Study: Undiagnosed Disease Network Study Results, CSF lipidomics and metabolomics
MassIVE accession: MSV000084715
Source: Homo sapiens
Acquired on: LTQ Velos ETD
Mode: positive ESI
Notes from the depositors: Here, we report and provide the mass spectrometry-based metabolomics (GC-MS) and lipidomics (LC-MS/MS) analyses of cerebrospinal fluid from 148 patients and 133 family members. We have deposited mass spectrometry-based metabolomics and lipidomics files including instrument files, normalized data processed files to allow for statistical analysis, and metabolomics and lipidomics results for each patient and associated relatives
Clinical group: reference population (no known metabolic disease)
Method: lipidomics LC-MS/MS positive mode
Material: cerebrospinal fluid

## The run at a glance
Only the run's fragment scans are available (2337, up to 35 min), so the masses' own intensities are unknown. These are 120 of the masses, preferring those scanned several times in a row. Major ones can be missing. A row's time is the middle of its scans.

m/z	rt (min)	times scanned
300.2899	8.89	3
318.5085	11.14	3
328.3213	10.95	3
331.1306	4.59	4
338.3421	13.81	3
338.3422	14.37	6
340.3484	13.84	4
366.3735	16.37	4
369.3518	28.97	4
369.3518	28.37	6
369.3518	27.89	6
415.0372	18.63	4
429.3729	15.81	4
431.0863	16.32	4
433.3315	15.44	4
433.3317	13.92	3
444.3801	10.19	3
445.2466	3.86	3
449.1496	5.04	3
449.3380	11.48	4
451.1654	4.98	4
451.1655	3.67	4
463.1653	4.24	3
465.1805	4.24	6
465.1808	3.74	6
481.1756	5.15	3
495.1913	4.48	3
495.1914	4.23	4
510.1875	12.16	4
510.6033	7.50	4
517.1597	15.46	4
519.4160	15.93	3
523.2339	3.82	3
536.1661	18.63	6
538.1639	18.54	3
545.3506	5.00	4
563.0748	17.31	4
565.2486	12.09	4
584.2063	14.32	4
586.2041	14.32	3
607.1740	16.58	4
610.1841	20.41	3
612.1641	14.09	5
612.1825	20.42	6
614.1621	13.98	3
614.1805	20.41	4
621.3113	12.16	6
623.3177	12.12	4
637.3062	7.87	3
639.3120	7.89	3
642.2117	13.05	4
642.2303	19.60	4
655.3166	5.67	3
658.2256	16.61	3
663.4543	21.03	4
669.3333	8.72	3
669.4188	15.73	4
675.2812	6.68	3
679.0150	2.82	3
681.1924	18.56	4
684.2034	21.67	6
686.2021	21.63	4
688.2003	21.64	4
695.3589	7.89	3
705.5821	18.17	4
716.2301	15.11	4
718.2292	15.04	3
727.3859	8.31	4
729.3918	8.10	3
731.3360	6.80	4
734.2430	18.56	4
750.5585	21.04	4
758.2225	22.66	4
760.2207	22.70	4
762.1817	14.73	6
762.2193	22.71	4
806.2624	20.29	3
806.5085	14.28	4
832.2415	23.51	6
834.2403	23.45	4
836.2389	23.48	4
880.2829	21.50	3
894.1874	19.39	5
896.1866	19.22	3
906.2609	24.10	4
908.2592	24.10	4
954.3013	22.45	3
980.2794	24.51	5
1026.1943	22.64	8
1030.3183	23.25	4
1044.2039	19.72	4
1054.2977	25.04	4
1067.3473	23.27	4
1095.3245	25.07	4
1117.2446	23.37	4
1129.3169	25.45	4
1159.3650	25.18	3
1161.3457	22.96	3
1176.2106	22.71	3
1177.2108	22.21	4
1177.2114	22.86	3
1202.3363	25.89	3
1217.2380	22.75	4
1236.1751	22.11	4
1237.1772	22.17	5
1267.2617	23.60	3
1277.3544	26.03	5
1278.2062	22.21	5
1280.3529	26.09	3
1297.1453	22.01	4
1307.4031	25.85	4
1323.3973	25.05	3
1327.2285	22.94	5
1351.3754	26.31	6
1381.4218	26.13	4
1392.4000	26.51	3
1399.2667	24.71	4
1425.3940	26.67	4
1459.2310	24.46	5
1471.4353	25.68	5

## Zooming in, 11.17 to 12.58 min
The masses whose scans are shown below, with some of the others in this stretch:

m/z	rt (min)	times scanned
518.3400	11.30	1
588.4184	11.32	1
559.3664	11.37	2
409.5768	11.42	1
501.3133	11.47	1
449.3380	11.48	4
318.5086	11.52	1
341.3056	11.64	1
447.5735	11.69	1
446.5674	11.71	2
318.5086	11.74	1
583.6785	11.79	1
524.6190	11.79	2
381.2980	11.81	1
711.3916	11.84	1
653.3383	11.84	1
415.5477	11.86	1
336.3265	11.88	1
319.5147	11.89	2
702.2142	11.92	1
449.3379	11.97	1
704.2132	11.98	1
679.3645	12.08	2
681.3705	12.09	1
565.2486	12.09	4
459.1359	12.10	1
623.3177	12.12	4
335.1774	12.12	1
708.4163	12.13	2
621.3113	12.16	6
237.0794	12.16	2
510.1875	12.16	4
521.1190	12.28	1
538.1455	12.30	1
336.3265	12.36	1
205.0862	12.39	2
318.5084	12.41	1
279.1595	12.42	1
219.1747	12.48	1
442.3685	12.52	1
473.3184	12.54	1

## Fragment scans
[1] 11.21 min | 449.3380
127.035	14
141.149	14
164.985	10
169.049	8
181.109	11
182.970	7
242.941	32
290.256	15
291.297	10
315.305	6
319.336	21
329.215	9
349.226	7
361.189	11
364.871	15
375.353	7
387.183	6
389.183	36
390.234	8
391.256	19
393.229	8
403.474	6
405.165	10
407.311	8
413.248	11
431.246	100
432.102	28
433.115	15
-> Ion formula probably C26H45N2O4+. This scan alone may not settle the call. Much of the strong signal is not assigned to this ion.

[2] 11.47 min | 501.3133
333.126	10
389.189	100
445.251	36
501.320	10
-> Ion C30H46O4P+, likely [M+H]+ of C30H45O4P; structure open.
Fragment ions:
m/z 445.251 C26H38O4P+ (C4H8 lost)
m/z 389.189 C22H30O4P+ (C8H16 lost)
m/z 333.126 C18H22O4P+ (C12H24 lost)
Possible structures for C30H45O4P [M+H]+ (probability):
CC1c2cc(C(C)(C)C)cc(C(C)(C)C)c2OP(=O)(O)Oc2c1cc(C(C)(C)C)cc2C(C)(C)C, p=0.22
Cc1c(C(C)(C)C)cc(C(C)(C)C)c2c1-c1c(C)c(C(C)(C)C)cc(C(C)(C)C)c1OP(=O)(O)O2, p=0.06
CC(C)(C)c1cc2c(c(C(C)(C)C)c1)OP(=O)(O)Oc1c(cc(C(C)(C)C)cc1C(C)(C)C)CC2, p=0.04
not listed, p=0.68

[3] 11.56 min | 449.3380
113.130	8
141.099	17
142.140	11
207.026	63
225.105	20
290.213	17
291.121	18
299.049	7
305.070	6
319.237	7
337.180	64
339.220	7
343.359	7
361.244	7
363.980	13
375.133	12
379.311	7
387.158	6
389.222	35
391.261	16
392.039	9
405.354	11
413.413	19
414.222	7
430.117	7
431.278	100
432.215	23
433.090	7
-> Ion formula probably C26H45N2O4+. Much of the strong signal is not assigned to this ion.

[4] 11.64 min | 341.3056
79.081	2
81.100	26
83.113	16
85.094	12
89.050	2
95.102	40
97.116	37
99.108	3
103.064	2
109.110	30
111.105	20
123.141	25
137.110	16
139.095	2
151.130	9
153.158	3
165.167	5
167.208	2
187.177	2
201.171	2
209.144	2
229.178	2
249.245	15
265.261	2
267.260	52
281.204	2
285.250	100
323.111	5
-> Ion formula probably C21H41O3+. This scan alone may not settle the call.

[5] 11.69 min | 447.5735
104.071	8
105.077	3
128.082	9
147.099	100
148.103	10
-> Fragments with one fitting formula: 128.082 C5H10N3O+, 104.071 C4H10NO2+. No confident formula. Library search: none.

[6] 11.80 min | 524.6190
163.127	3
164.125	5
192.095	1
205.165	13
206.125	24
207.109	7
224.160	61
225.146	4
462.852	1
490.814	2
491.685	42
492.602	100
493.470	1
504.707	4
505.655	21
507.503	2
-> Reads as inorganic or metal-containing ion. This scan alone may not settle the call.

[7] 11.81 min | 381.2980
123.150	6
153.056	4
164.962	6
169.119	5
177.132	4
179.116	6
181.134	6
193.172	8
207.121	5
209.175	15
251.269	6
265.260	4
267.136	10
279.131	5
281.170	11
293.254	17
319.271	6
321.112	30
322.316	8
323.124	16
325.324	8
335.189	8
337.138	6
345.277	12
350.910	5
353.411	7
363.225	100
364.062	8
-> Ion formula probably C21H42NaO4+. Another ion of the same compound would help confirm this.

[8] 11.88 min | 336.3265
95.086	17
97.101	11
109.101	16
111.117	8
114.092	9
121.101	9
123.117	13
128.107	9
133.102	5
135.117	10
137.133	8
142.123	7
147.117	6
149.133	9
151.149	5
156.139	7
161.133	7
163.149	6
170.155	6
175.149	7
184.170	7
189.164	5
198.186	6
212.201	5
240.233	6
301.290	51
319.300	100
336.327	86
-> The ion is C22H42NO+.
Fragment ions:
m/z 336.327 C22H42NO+ precursor
m/z 319.300 C22H39O+ (NH3 lost)
m/z 301.290 C22H37+ (H2O + NH3 lost)
m/z 240.233 C15H30NO+ (C7H12 lost)
m/z 212.201 C13H26NO+ (C9H16 lost)
m/z 198.186 C12H24NO+ (C10H18 lost)
m/z 184.170 C11H22NO+ (C11H20 lost)
m/z 175.149 C13H19+
m/z 170.155 C10H20NO+ (C12H22 lost)
m/z 163.149 C12H19+ (C10H23NO lost)
m/z 161.133 C12H17+
m/z 156.139 C9H18NO+ (C13H24 lost)
m/z 151.149 C11H19+ (C11H23NO lost)
m/z 149.133 C11H17+ (C11H25NO lost)
m/z 147.117 C11H15+
m/z 142.123 C8H16NO+ (C14H26 lost)
m/z 137.133 C10H17+ (C12H25NO lost)
m/z 135.117 C10H15+
m/z 133.102 C10H13+
m/z 128.107 C7H14NO+
m/z 123.117 C9H15+
m/z 121.101 C9H13+
m/z 114.092 C6H12NO+
m/z 111.117 C8H15+
m/z 109.101 C8H13+
m/z 97.101 C7H13+
m/z 95.086 C7H11+

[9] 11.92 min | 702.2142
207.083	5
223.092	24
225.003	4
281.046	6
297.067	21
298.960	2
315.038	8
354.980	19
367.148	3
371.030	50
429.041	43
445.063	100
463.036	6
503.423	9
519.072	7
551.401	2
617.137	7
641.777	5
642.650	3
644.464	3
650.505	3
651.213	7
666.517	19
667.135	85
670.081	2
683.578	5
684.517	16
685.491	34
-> Reads as siloxane background ion. This scan alone may not settle the call.

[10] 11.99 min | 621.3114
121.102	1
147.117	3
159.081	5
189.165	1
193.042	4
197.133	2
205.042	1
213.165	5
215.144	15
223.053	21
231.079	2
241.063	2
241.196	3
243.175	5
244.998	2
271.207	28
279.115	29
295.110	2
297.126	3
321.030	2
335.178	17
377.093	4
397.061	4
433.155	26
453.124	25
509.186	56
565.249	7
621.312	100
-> Ion C33H51O7P2+, likely [M+H]+ of C33H50O7P2; structure open. Class: Benzene and substituted derivatives.
Fragment ions:
m/z 621.312 C33H51O7P2+ precursor
m/z 565.249 C29H43O7P2+ (C4H8 lost)
m/z 509.186 C25H35O7P2+ (C8H16 lost)
m/z 453.124 C21H27O7P2+ (C12H24 lost)
m/z 433.155 C19H31O7P2+ (C14H20 lost)
m/z 397.061 C17H19O7P2+
m/z 377.093 C15H23O7P2+
m/z 335.178 C19H28O3P+
m/z 297.126 C15H22O4P+
m/z 279.115 C15H20O3P+
m/z 271.207 C19H27O+
m/z 243.175 C17H23O+
m/z 241.196 C18H25+
m/z 241.063 C11H14O4P+
m/z 223.053 C11H12O3P+
m/z 215.144 C15H19O+
m/z 213.165 C16H21+
m/z 159.081 C11H11O+
m/z 147.117 C11H15+

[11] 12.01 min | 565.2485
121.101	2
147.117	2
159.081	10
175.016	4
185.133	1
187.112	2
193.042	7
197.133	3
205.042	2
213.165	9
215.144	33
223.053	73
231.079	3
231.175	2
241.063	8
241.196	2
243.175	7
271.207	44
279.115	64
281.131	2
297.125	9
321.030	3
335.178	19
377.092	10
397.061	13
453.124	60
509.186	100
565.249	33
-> Ion formula probably C29H43O7P2+.
Fragment ions:
m/z 565.249 C29H43O7P2+ precursor
m/z 509.186 C25H35O7P2+ (C4H8 lost)
m/z 453.124 C21H27O7P2+ (C8H16 lost)
m/z 397.061 C17H19O7P2+ (C12H24 lost)
m/z 377.092 C15H23O7P2+ (C14H20 lost)
m/z 335.178 C19H28O3P+
m/z 297.125 C15H22O4P+
m/z 279.115 C15H20O3P+
m/z 271.207 C19H27O+
m/z 243.175 C17H23O+
m/z 241.063 C11H14O4P+
m/z 223.053 C11H12O3P+
m/z 215.144 C15H19O+
m/z 213.165 C16H21+
m/z 175.016 C6H8O4P+
m/z 159.081 C11H11O+

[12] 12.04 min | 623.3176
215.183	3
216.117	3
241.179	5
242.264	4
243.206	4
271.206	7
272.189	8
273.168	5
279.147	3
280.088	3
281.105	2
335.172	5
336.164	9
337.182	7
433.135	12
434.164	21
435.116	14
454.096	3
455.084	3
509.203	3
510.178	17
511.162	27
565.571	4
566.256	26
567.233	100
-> Ion formula probably C33H51O7P2+. What was isolated is the M+2 isotope of that ion.

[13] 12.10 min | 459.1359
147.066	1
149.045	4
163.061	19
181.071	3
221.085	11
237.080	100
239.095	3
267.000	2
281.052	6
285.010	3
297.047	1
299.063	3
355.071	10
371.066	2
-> Tentative formulas, best first: C17H31O10S2+ 0.12. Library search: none.

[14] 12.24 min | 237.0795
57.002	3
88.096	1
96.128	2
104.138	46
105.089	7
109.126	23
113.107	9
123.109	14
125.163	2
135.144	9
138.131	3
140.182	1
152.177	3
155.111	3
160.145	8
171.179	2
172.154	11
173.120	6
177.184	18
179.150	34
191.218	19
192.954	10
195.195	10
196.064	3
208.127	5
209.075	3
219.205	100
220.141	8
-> No confident formula. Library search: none.

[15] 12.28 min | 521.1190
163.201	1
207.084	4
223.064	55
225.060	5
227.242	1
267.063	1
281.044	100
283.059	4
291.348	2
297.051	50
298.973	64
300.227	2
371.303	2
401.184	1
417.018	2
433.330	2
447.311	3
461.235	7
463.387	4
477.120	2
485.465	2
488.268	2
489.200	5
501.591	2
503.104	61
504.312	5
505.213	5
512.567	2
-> Reads as siloxane background ion. This scan alone may not settle the call.

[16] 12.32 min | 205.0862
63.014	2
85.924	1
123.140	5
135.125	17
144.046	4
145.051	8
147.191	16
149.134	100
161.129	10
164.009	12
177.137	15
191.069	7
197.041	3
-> Ion formula probably C12H13O3+. This scan alone may not settle the call. Much of the strong signal is not assigned to this ion.

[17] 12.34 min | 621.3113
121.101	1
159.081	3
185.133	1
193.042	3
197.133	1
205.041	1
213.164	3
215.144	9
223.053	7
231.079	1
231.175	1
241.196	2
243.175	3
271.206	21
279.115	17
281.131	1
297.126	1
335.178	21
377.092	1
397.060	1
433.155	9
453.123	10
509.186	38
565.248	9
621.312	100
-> Ion C33H51O7P2+, likely [M+H]+ of C33H50O7P2; structure open.
Fragment ions:
m/z 621.312 C33H51O7P2+ precursor
m/z 565.248 C29H43O7P2+ (C4H8 lost)
m/z 509.186 C25H35O7P2+ (C8H16 lost)
m/z 453.123 C21H27O7P2+ (C12H24 lost)
m/z 433.155 C19H31O7P2+ (C14H20 lost)
m/z 335.178 C19H28O3P+
m/z 279.115 C15H20O3P+
m/z 271.206 C19H27O+
m/z 243.175 C17H23O+
m/z 241.196 C18H25+
m/z 223.053 C11H12O3P+
m/z 215.144 C15H19O+
m/z 213.164 C16H21+
m/z 159.081 C11H11O+

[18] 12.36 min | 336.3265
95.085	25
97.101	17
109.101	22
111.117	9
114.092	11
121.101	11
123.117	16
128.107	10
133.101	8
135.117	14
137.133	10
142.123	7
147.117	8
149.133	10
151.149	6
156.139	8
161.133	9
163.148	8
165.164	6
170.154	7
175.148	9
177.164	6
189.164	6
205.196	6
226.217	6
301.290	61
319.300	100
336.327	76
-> The ion is C22H42NO+.
Fragment ions:
m/z 336.327 C22H42NO+ precursor
m/z 319.300 C22H39O+ (NH3 lost)
m/z 301.290 C22H37+ (H2O + NH3 lost)
m/z 226.217 C14H28NO+ (C8H14 lost)
m/z 205.196 C15H25+ (C7H17NO lost)
m/z 177.164 C13H21+ (C9H21NO lost)
m/z 175.148 C13H19+
m/z 170.154 C10H20NO+ (C12H22 lost)
m/z 165.164 C12H21+ (C10H21NO lost)
m/z 163.148 C12H19+ (C10H23NO lost)
m/z 161.133 C12H17+
m/z 156.139 C9H18NO+ (C13H24 lost)
m/z 151.149 C11H19+ (C11H23NO lost)
m/z 149.133 C11H17+ (C11H25NO lost)
m/z 147.117 C11H15+
m/z 142.123 C8H16NO+ (C14H26 lost)
m/z 137.133 C10H17+ (C12H25NO lost)
m/z 135.117 C10H15+
m/z 133.101 C10H13+
m/z 128.107 C7H14NO+
m/z 123.117 C9H15+
m/z 121.101 C9H13+
m/z 114.092 C6H12NO+
m/z 111.117 C8H15+
m/z 109.101 C8H13+
m/z 97.101 C7H13+
m/z 95.085 C7H11+

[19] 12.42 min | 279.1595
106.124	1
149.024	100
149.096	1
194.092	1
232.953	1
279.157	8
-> Ion C16H23O4+, likely [M+H]+ of C16H22O4; structure open. Class: Benzene and substituted derivatives.
Fragment ions:
m/z 279.157 C16H23O4+ precursor
m/z 149.024 C8H5O3+ (C8H18O lost)
Possible structures for C16H22O4 [M+H]+ (probability):
Dibutyl phthalate, CCCCOC(=O)c1ccccc1C(=O)OCCCC, p=0.34
Octyl hydrogen phthalate, CCCCCCCCOC(=O)c1ccccc1C(=O)O, p=0.05
Diisobutyl phthalate, CC(C)COC(=O)c1ccccc1C(=O)OCC(C)C, p=0.05
not listed, p=0.56

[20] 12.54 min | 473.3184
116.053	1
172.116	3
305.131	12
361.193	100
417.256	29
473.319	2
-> Ion formula probably C29H46O3P+.
Fragment ions:
m/z 473.319 C29H46O3P+ precursor
m/z 417.256 C25H38O3P+ (C4H8 lost)
m/z 361.193 C21H30O3P+ (C8H16 lost)
m/z 305.131 C17H22O3P+ (C12H24 lost)

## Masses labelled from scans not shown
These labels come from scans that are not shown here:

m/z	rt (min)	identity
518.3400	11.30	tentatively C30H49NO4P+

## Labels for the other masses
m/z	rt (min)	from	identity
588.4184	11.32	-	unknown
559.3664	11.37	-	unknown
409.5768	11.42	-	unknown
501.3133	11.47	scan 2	probably C30H45O4P [M+H]+
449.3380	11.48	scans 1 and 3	tentatively C26H45N2O4+ (the spectrum may be mixed)
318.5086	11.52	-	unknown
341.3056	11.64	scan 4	tentatively C21H41O3+
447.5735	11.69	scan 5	unknown
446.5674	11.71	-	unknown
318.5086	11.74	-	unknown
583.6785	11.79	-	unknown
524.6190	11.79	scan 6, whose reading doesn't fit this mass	unknown
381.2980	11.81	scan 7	tentatively C21H42NaO4+
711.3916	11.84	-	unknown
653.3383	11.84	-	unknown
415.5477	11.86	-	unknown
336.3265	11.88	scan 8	C22H42NO+
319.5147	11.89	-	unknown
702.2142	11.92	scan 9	probably a siloxane background ion
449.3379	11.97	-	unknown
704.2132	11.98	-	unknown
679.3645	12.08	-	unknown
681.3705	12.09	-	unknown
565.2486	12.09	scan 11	tentatively C29H43O7P2+
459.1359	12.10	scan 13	unknown
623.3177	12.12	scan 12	perhaps an isotope peak of C33H51O7P2+
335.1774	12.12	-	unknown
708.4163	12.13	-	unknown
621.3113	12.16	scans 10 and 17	probably C33H50O7P2 [M+H]+
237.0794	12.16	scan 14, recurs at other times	unknown (perhaps background, or a peak's tail)
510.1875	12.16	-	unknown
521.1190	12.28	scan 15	probably a siloxane background ion
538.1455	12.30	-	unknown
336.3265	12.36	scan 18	C22H42NO+
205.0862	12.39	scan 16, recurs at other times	tentatively C12H13O3+ (the spectrum may be mixed) (perhaps background, or a peak's tail)
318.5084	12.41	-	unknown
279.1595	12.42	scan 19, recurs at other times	probably C16H22O4 [M+H]+ (perhaps background, or a peak's tail)
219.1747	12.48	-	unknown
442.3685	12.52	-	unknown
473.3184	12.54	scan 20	tentatively C29H46O3P+